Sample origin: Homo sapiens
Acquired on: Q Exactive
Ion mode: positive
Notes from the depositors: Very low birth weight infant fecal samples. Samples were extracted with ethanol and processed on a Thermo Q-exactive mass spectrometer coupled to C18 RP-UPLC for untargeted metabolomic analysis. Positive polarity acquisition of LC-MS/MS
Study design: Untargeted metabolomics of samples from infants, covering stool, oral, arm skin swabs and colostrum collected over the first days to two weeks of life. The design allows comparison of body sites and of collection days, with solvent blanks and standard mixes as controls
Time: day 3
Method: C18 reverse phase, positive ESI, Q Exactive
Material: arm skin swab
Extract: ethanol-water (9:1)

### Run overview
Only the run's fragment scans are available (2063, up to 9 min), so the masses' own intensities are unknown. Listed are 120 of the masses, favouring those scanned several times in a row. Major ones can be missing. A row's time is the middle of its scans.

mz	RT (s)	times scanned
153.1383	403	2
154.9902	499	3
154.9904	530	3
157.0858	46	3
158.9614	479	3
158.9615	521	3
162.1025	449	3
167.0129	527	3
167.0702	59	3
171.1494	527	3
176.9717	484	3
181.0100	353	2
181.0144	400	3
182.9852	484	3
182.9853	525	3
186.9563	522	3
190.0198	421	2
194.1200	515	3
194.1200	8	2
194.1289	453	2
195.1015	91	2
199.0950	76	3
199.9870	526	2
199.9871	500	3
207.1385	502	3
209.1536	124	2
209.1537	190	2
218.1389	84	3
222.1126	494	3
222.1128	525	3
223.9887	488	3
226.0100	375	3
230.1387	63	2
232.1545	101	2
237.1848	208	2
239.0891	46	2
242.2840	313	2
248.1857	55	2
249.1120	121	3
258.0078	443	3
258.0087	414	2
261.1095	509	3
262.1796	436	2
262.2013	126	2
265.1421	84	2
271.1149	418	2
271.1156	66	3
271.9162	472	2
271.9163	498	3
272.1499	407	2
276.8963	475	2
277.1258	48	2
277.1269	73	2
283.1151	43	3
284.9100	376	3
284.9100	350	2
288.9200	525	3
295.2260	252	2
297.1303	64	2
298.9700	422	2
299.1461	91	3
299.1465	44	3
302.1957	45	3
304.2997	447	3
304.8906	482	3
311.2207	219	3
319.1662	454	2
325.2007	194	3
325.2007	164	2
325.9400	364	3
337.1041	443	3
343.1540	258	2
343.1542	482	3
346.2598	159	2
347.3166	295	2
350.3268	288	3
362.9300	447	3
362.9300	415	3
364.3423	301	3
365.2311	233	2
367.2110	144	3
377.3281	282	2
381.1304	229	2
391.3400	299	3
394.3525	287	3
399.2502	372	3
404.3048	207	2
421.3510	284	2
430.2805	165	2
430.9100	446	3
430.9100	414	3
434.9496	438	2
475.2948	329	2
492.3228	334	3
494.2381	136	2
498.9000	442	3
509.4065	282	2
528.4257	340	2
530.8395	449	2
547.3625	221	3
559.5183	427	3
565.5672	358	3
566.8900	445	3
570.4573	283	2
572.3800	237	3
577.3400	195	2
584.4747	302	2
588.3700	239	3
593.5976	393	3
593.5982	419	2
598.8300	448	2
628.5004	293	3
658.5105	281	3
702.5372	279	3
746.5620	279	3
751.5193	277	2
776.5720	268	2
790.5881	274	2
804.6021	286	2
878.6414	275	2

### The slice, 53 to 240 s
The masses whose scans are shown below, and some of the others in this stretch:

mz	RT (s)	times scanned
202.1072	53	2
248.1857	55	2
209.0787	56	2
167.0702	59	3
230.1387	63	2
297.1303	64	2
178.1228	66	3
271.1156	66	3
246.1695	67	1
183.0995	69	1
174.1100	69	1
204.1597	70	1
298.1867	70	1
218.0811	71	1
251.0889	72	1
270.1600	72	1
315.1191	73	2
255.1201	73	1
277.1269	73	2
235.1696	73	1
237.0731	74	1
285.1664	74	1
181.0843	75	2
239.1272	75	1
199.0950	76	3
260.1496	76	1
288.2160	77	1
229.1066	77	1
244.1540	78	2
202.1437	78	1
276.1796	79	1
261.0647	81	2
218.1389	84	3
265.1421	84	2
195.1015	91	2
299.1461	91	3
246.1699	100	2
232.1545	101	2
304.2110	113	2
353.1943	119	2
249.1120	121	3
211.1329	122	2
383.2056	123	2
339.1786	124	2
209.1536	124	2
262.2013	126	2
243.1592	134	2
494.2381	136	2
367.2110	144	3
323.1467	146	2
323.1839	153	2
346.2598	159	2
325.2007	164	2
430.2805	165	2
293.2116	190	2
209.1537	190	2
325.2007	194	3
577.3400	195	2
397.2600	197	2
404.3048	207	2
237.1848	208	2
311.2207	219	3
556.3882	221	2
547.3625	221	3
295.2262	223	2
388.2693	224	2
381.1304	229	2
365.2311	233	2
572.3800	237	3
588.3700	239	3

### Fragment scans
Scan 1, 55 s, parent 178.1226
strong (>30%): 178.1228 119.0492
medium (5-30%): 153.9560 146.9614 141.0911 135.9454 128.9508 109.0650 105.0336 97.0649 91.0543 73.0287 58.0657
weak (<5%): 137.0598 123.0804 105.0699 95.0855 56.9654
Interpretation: [M]+ of C11H16NO; a weak lead is trimethyl(phenacyl)azanium, C[N+](C)(C)CC(=O)c1ccccc1 or something close to it. Confidence 0.51.
Candidates for C11H16NO [M]+, with the chance of each:
- trimethyl(phenacyl)azanium, C[N+](C)(C)CC(=O)c1ccccc1, p=50%
- other, p=50%
Fragment ions:
- 178.1228: precursor
- 119.0492: C8H7O+ (loss of C3H9N)
- 109.0650: C7H9O+ (loss of C4H7N)
- 105.0699: C8H9+ (loss of C3H7NO)
- 105.0336: C7H5O+ (loss of C4H11N)
- 97.0649: C6H9O+ (loss of C5H7N)
- 95.0855: C7H11+ (loss of C4H5NO)
- 91.0543: C7H7+ (loss of C4H9NO)
- 58.0657: C3H8N+

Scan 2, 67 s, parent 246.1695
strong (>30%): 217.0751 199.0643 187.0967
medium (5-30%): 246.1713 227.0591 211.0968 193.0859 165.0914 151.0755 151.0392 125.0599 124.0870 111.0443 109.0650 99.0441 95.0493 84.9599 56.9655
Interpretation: C12H24NO4+; most likely C12H24NO4 as [M]+. No structure assigned. Much of the strong signal is not assigned to this ion.

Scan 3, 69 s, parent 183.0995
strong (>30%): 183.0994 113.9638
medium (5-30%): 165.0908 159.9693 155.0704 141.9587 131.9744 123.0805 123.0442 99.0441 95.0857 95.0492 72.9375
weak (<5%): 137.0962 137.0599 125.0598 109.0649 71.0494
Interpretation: Ion formula probably C6H11N6O+. A better scan would help confirm this.

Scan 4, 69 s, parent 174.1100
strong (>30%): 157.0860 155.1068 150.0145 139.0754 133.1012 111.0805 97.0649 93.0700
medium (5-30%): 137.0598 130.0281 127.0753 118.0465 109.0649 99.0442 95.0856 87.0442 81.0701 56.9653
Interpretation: Neutral losses: C4H8 to 118.0465.

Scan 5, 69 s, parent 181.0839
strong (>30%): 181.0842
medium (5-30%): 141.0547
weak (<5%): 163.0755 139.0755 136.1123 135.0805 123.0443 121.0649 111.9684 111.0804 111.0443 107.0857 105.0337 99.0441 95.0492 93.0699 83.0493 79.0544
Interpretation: Ion formula probably C8H14NaO3+.

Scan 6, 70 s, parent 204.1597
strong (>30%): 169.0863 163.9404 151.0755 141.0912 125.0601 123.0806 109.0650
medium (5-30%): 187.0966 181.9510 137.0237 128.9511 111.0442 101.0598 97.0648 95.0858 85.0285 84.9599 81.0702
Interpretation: Ion formula probably C10H22NO3+. Much of the strong signal is not assigned to this ion.

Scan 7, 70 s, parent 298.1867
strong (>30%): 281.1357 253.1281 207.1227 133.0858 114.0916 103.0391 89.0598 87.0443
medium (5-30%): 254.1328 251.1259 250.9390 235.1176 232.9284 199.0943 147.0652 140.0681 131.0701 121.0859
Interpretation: Ion formula C12H28NO7+; adduct and structure open. A better scan would help confirm this. Confidence 0.91.
Fragment ions:
- 253.1281: C10H21O7+ (loss of C2H7N)
- 235.1176: C10H19O6+
- 207.1227: C9H19O5+ (loss of C3H9NO2)
- 147.0652: C6H11O4+
- 133.0858: C6H13O3+
- 131.0701: C6H11O3+
- 121.0859: C5H13O3+
- 103.0391: C4H7O3+
- 89.0598: C4H9O2+
- 87.0443: C4H7O2+

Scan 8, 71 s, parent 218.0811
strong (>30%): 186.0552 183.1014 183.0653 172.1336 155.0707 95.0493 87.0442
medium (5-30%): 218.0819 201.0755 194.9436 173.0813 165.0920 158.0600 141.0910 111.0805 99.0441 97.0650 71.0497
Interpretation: C12H12NO3+; most likely C12H11NO3 as [M+H]+. No structure assigned.

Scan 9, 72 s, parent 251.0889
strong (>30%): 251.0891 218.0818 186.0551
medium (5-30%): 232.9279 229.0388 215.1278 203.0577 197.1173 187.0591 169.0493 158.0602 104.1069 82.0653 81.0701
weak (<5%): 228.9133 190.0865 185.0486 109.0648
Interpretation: Ion formula probably C11H16NaO5+. A better scan would help confirm this.

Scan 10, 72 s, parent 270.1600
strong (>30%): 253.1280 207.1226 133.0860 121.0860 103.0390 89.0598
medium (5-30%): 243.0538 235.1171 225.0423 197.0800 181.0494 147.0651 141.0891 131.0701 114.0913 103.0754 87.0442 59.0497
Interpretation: Small ions: 121.0860 C5H13O3+, 89.0598 C4H9O2+, 59.0497 C3H7O+. Commonly read as 89.0598 (polyethylene glycol unit), though other structures fit.

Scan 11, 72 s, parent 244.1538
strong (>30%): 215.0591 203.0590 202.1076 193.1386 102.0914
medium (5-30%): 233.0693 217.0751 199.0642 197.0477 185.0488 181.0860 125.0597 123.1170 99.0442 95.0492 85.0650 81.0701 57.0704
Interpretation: Ion formula C12H22NO4+; adduct and structure open. A better scan would help confirm this. Confidence 0.97.
Fragment ions:
- 202.1076: C9H16NO4+ (loss of C3H6)
- 181.0860: C10H13O3+
- 125.0597: C7H9O2+
- 123.1170: C9H15+
- 99.0442: C5H7O2+
- 95.0492: C6H7O+
- 85.0650: C5H9O+
- 81.0701: C6H9+
- 57.0704: C4H9+

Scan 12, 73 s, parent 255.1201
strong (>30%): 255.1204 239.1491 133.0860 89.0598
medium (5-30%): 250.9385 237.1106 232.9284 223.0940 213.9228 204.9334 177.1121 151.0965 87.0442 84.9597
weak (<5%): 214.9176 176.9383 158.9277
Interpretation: C11H20NaO5+; most likely C11H20O5 as [M+Na]+. No structure assigned. A better scan would help confirm this. Confidence 0.75.
Fragment ions:
- 255.1204: precursor
- 237.1106: C11H18NaO4+ (loss of H2O)
- 223.0940: C10H16NaO4+ (loss of CH4O)
- 177.1121: C8H17O4+ (loss of C3H3NaO)
- 151.0965: C6H15O4+
- 133.0860: C6H13O3+
- 89.0598: C4H9O2+
- 87.0442: C4H7O2+

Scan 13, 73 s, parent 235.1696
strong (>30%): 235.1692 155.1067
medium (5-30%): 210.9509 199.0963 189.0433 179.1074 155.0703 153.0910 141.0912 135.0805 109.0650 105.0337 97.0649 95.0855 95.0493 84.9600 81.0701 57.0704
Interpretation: C15H23O2+; most likely C15H22O2 as [M+H]+. No structure assigned. Confidence 0.76.
Fragment ions:
- 235.1692: precursor
- 179.1074: C11H15O2+ (loss of C4H8)
- 155.1067: C9H15O2+ (loss of C6H8)
- 153.0910: C9H13O2+ (loss of C6H10)
- 141.0912: C8H13O2+ (loss of C7H10)
- 135.0805: C9H11O+
- 109.0650: C7H9O+
- 105.0337: C7H5O+
- 97.0649: C6H9O+
- 95.0855: C7H11+
- 95.0493: C6H7O+
- 81.0701: C6H9+
- 57.0704: C4H9+

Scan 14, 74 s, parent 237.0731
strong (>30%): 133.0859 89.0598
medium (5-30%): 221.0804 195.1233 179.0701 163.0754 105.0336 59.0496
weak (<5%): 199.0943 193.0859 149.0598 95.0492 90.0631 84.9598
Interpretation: Ion formula probably C10H14NaO5+. Confidence 0.56.
Fragment ions:
- 179.0701: C10H11O3+
- 163.0754: C10H11O2+
- 149.0598: C9H9O2+
- 133.0859: C6H13O3+
- 105.0336: C7H5O+
- 95.0492: C6H7O+
- 89.0598: C4H9O2+
- 59.0496: C3H7O+

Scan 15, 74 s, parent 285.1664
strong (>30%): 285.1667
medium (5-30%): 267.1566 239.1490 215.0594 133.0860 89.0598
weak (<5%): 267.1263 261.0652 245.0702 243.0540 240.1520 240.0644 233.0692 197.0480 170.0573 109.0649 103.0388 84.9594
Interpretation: Tentative formulas, best first: C10H25N2O7+ 0.63. If right, neutral C10H24N2O7, [M+H]+. If C10H25N2O7+: peaks explained: 267.1566 C10H23N2O6+, 133.0860 C6H13O3+, 109.0649 C7H9O+, 103.0388 C4H7O3+, 89.0598 C4H9O2+. Neutral losses: H2O to 267.1566.

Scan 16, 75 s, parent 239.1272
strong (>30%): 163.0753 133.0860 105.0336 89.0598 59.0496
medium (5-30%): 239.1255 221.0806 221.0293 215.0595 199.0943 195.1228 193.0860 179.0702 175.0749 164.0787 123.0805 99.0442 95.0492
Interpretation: C13H19O4+; most likely C13H18O4 as [M+H]+. No structure assigned. Confidence 0.76.
Fragment ions:
- 239.1255: precursor
- 193.0860: C11H13O3+ (loss of C2H6O)
- 179.0702: C10H11O3+ (loss of C3H8O)
- 175.0749: C11H11O2+
- 163.0753: C10H11O2+ (loss of C3H8O2)
- 133.0860: C6H13O3+
- 105.0336: C7H5O+
- 99.0442: C5H7O2+
- 95.0492: C6H7O+
- 89.0598: C4H9O2+
- 59.0496: C3H7O+

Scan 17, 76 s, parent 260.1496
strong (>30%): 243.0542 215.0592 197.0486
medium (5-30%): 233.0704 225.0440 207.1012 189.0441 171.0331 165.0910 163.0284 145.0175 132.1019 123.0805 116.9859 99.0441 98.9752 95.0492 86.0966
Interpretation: Ion formula probably C12H22NO5+. A better scan would help confirm this. Much of the strong signal is not assigned to this ion.

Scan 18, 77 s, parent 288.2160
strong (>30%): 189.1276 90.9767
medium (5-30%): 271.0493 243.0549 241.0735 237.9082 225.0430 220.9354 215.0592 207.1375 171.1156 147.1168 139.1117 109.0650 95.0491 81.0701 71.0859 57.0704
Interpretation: Ion formula probably C15H30NO4+. A better scan would help confirm this. Much of the strong signal is not assigned to this ion.

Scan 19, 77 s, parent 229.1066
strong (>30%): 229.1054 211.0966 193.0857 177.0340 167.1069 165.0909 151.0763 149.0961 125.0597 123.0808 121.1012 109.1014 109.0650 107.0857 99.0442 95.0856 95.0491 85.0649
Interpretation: C11H17O5+; most likely C11H16O5 as [M+H]+. No structure assigned. A better scan would help confirm this. Confidence 0.77.
Fragment ions:
- 229.1054: precursor
- 211.0966: C11H15O4+ (loss of H2O)
- 193.0857: C11H13O3+ (loss of 2 H2O)
- 167.1069: C10H15O2+ (loss of CH2O3)
- 165.0909: C10H13O2+ (loss of CH2O2 + H2O)
- 151.0763: C9H11O2+ (loss of C2H6O3)
- 149.0961: C10H13O+ (loss of CH4O4)
- 125.0597: C7H9O2+
- 121.1012: C9H13+
- 109.1014: C8H13+
- 109.0650: C7H9O+
- 107.0857: C8H11+
- 99.0442: C5H7O2+
- 95.0856: C7H11+
- 95.0491: C6H7O+
- 85.0649: C5H9O+

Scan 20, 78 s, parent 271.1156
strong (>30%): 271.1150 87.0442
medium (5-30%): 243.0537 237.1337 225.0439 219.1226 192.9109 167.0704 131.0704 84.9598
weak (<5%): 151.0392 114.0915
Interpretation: Ion formula probably C11H20NaO6+. Confidence 0.64.
Fragment ions:
- 271.1150: precursor
- 219.1226: C10H19O5+ (loss of CHNaO)
- 167.0704: C9H11O3+
- 151.0392: C8H7O3+
- 131.0704: C6H11O3+
- 87.0442: C4H7O2+

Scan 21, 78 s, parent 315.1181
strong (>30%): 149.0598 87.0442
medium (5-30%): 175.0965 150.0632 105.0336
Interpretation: Tentative formulas, best first: C13H19N2O7+ 0.57. If right, neutral C13H18N2O7, [M+H]+. If C13H19N2O7+: peaks explained: 175.0965 C8H15O4+, 149.0598 C9H9O2+, 105.0336 C7H5O+, 87.0442 C4H7O2+.

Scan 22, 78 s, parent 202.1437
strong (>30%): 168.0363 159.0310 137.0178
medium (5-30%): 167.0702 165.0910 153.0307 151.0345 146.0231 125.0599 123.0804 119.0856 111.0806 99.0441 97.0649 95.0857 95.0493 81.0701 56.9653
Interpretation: C10H20NO3+; most likely C10H16O3 as [M+NH4]+. No structure assigned. Much of the strong signal is not assigned to this ion.

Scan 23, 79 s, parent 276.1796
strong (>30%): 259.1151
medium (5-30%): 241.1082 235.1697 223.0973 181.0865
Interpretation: Ion formula probably C13H26NO5+. This ion alone may not settle the call. Much of the strong signal is not assigned to this ion.

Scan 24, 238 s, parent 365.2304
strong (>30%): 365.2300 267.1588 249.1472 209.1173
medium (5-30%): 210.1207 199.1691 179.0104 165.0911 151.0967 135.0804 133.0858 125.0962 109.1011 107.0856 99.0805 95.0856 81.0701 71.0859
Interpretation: Ion formula probably C21H33O5+. A better scan would help confirm this. Confidence 0.74.
Fragment ions:
- 365.2300: precursor
- 267.1588: C15H23O4+ (loss of C6H10O)
- 249.1472: C15H21O3+
- 209.1173: C12H17O3+
- 199.1691: C12H23O2+
- 165.0911: C10H13O2+
- 151.0967: C6H15O4+
- 135.0804: C9H11O+
- 125.0962: C8H13O+
- 109.1011: C8H13+
- 107.0856: C8H11+
- 99.0805: C6H11O+
- 95.0856: C7H11+
- 81.0701: C6H9+
- 71.0859: C5H11+

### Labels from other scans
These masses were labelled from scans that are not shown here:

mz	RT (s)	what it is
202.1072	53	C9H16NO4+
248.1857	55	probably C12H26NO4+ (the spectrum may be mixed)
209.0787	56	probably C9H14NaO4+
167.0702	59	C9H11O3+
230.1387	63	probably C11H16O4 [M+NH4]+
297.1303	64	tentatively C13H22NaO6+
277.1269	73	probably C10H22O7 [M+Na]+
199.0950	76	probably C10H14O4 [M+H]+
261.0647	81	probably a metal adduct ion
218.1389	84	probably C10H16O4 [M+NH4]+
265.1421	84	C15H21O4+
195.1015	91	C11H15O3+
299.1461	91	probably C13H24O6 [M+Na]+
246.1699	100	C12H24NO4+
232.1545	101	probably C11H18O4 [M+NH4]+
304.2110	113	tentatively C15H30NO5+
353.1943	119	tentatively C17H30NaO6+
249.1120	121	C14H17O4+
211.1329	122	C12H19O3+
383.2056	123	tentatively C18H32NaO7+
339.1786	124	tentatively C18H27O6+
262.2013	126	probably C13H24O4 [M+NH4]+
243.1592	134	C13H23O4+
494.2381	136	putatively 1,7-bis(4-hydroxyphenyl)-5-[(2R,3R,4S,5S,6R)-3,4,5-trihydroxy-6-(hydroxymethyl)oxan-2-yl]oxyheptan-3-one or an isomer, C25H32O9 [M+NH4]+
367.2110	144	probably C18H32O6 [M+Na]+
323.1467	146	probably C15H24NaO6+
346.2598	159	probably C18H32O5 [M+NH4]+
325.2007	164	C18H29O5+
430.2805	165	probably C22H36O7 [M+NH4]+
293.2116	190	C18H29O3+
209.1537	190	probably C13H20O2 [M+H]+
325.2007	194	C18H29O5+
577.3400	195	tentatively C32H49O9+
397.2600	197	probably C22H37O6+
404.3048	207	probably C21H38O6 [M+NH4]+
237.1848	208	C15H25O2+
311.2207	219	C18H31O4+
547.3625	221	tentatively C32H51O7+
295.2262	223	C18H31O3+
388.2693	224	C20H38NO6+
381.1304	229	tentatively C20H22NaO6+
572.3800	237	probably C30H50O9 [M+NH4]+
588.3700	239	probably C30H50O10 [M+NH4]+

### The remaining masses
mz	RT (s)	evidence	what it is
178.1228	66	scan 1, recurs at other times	tentatively trimethyl(phenacyl)azanium or an isomer, C11H16NO [M]+ (perhaps background, or a peak's tail)
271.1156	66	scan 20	tentatively C11H20NaO6+
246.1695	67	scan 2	probably C12H24NO4 [M]+ (the spectrum may be mixed)
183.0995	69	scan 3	tentatively C6H11N6O+
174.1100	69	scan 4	unlabelled
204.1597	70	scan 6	tentatively C10H22NO3+ (the spectrum may be mixed)
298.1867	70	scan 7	probably C12H28NO7+
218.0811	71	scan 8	probably C12H11NO3 [M+H]+
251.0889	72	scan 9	tentatively C11H16NaO5+
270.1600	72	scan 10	unlabelled
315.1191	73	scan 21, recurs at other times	unlabelled (perhaps background, or a peak's tail)
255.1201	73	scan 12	probably C11H20O5 [M+Na]+
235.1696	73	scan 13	probably C15H22O2 [M+H]+
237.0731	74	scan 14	tentatively C10H14NaO5+
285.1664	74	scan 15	unlabelled
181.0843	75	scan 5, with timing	tentatively C8H14NaO3+, though it may just be [M+H-H2O]+ of the molecule that gives 199.0950 (C10H14O4)
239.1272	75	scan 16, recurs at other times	probably C13H18O4 [M+H]+ (perhaps background, or a peak's tail)
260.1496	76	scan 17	tentatively C12H22NO5+ (the spectrum may be mixed)
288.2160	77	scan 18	tentatively C15H30NO4+ (the spectrum may be mixed)
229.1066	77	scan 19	probably C11H16O5 [M+H]+
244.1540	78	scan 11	probably C12H22NO4+
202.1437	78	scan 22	probably C10H16O3 [M+NH4]+ (the spectrum may be mixed)
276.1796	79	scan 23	tentatively C13H26NO5+ (the spectrum may be mixed)
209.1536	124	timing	probably [M+H-2H2O]+ of the molecule that gives 262.2013 (C13H24O4)
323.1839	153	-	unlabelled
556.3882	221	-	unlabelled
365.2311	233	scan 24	tentatively C21H33O5+

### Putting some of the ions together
- At 126 s, 2 masses probably come from one molecule, C13H24O4: 262.2013 [M+NH4]+ and 209.1536 [M+H-2H2O]+.